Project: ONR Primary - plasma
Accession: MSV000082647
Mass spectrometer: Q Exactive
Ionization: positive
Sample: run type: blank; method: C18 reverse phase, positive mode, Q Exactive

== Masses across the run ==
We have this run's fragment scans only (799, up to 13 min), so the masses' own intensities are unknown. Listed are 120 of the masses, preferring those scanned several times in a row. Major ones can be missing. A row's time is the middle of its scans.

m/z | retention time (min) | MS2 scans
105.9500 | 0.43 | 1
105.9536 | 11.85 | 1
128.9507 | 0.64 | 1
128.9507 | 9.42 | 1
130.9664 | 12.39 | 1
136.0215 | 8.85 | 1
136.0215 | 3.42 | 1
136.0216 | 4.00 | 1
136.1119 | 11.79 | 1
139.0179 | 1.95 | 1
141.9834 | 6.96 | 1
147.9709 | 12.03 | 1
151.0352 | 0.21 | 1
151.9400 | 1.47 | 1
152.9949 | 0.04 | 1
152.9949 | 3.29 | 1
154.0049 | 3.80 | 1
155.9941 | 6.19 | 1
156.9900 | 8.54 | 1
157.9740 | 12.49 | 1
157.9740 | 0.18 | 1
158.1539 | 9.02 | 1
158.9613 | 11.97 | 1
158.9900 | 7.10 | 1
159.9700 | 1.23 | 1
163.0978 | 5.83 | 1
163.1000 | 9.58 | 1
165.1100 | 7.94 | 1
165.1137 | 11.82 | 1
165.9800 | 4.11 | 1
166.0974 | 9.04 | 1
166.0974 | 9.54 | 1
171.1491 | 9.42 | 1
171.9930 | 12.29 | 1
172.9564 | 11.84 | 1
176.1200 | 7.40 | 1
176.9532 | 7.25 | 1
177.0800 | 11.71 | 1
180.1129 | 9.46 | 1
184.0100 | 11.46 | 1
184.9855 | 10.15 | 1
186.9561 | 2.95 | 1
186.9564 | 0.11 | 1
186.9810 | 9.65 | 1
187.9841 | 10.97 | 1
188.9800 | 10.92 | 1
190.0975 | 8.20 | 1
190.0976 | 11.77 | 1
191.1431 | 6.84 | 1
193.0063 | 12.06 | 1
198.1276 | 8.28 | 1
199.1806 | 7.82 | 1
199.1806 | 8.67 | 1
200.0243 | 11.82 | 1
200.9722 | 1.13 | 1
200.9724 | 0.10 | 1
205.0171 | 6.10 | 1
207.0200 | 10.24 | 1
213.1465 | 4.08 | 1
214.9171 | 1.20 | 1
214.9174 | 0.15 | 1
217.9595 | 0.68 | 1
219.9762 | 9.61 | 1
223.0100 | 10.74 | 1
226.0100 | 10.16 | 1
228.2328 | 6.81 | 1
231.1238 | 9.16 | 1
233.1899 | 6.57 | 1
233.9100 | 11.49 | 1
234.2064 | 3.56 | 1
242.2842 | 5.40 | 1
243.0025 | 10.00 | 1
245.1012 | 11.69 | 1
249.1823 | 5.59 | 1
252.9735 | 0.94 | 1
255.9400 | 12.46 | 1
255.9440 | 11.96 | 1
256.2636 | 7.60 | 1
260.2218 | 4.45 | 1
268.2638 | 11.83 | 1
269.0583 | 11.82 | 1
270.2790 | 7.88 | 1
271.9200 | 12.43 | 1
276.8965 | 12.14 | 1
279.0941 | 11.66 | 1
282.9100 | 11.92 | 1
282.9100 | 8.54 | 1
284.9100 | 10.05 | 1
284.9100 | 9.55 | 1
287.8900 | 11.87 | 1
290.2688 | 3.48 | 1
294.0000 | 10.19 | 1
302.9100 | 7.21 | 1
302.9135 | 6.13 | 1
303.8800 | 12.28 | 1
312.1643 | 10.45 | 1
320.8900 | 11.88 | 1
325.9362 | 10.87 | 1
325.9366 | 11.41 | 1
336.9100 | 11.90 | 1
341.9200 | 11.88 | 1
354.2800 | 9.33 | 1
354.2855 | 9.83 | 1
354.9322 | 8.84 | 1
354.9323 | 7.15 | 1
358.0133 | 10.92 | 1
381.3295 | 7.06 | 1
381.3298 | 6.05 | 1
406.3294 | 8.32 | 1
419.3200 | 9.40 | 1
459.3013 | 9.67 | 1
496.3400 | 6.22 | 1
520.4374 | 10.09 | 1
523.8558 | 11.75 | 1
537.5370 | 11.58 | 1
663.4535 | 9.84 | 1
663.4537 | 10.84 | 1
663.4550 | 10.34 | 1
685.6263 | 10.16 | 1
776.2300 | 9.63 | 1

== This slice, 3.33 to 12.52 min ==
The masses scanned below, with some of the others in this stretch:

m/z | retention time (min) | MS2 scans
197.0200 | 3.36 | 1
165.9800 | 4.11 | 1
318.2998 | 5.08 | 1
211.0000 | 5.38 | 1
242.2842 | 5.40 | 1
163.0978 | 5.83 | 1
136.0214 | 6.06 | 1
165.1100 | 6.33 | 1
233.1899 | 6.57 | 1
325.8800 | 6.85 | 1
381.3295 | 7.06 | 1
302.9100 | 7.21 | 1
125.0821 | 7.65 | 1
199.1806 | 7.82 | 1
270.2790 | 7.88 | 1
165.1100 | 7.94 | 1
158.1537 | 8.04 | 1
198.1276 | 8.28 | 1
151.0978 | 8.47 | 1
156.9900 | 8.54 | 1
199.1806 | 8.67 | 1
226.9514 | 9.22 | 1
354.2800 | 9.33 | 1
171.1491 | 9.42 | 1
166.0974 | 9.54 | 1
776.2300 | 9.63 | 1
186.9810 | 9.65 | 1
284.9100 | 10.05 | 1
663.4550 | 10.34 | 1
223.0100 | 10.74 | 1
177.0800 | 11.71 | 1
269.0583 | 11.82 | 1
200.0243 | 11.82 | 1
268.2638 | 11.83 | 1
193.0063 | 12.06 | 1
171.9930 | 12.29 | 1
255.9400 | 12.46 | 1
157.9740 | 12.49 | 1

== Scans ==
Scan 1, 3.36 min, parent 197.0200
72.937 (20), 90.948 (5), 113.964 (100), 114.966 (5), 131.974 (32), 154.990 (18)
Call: Reads as inorganic or metal-containing ion.

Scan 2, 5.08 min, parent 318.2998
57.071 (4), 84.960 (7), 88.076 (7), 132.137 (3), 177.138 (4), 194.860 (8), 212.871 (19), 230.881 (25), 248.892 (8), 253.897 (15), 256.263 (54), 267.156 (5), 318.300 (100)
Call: Likely formula C18H39NO3 ([M+H]+, ion C18H40NO3+).

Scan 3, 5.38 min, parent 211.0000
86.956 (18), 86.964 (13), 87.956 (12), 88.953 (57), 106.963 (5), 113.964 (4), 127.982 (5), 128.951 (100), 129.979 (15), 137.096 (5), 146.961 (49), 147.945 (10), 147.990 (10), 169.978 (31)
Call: Reads as inorganic or metal-containing ion.

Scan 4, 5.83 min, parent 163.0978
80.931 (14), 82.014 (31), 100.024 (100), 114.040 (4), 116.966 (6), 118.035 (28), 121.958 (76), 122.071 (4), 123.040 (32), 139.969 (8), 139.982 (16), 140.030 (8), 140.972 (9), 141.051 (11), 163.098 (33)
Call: Tentative composition C8H11N4+. The call may need more than this one scan. Much of the strong signal is not assigned to this ion.

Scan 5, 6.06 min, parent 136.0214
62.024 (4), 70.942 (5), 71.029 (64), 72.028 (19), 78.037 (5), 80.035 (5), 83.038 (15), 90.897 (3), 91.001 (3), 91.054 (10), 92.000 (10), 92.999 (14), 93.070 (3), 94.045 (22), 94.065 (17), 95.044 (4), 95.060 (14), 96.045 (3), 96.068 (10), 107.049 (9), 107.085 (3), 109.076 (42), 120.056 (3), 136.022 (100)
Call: Not annotated.

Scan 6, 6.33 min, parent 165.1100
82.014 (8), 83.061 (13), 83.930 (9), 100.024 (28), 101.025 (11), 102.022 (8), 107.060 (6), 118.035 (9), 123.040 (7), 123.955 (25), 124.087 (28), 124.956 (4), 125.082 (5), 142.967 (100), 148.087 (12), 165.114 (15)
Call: Tentative composition C6H14N4Na+. The call may need more than this one scan. Much of the strong signal is not assigned to this ion.

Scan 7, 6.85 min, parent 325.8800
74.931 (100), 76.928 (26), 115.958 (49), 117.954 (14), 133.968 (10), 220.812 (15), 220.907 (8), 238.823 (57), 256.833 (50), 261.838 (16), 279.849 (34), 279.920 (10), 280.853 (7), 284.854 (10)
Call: Reads as inorganic or metal-containing ion.

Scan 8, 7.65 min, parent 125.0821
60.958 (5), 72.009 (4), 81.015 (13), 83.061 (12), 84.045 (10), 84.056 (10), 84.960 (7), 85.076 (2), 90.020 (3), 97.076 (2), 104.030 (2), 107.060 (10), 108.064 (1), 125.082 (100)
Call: Tentative composition C5H9N4+. The call may need more than this one scan.

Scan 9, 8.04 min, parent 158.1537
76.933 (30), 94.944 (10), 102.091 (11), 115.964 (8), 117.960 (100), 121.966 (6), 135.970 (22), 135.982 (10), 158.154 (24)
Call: Tentative composition C9H20NO+. Much of the strong signal is not assigned to this ion.

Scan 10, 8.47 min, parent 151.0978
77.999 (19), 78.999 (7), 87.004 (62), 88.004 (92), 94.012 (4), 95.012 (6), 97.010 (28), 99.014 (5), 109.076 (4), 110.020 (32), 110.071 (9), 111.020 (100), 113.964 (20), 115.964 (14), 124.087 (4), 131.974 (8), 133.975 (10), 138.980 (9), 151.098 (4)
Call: Tentative composition C7H11N4+. The call may need more than this one scan. Much of the strong signal is not assigned to this ion.

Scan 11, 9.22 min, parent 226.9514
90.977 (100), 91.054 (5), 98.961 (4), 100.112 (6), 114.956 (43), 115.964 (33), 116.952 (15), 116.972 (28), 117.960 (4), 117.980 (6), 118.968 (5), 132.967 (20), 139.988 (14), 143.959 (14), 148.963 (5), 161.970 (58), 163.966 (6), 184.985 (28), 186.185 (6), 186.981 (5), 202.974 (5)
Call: Reads as salt cluster ion.

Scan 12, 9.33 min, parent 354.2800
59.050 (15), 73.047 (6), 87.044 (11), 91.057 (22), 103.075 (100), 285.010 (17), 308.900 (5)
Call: No annotation.

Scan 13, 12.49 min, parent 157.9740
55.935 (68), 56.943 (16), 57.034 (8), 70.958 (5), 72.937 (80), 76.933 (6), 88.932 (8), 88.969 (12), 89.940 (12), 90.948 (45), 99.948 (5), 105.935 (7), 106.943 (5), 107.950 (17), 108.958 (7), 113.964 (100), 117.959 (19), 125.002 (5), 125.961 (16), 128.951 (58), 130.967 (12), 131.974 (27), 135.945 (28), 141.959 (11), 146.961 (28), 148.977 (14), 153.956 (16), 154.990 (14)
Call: Reads as inorganic or metal-containing ion.

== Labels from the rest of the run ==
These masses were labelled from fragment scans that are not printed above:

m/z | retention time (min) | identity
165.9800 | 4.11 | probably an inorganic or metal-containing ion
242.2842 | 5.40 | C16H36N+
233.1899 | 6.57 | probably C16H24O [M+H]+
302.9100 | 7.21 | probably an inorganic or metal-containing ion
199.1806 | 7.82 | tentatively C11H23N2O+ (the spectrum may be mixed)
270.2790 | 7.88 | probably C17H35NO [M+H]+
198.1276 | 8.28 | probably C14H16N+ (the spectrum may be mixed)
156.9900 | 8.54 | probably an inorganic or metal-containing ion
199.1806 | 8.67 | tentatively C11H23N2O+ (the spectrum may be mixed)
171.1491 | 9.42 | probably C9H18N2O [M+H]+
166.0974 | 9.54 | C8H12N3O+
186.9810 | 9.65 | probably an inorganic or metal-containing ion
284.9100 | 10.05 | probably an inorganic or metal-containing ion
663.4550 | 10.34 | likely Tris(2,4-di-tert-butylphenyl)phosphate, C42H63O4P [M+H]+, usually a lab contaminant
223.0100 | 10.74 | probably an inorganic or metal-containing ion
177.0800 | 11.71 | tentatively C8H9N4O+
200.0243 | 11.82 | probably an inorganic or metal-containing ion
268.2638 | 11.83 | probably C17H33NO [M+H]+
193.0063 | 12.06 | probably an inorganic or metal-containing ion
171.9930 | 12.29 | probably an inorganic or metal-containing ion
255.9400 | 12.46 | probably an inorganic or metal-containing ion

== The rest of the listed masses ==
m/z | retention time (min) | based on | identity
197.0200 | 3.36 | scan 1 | probably an inorganic or metal-containing ion
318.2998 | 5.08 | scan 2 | probably C18H39NO3 [M+H]+
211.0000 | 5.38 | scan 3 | probably an inorganic or metal-containing ion
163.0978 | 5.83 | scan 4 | tentatively C8H11N4+ (the spectrum may be mixed)
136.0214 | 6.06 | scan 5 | unassigned
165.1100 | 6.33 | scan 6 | tentatively C6H14N4Na+ (the spectrum may be mixed)
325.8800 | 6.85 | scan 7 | probably an inorganic or metal-containing ion
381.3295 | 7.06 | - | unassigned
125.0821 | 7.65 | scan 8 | tentatively C5H9N4+
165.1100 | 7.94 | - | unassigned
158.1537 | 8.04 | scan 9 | tentatively C9H20NO+ (the spectrum may be mixed)
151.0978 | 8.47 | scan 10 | tentatively C7H11N4+ (the spectrum may be mixed)
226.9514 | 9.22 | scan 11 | probably a salt cluster ion
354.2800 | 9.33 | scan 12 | unassigned
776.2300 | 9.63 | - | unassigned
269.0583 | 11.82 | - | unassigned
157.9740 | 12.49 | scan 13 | probably an inorganic or metal-containing ion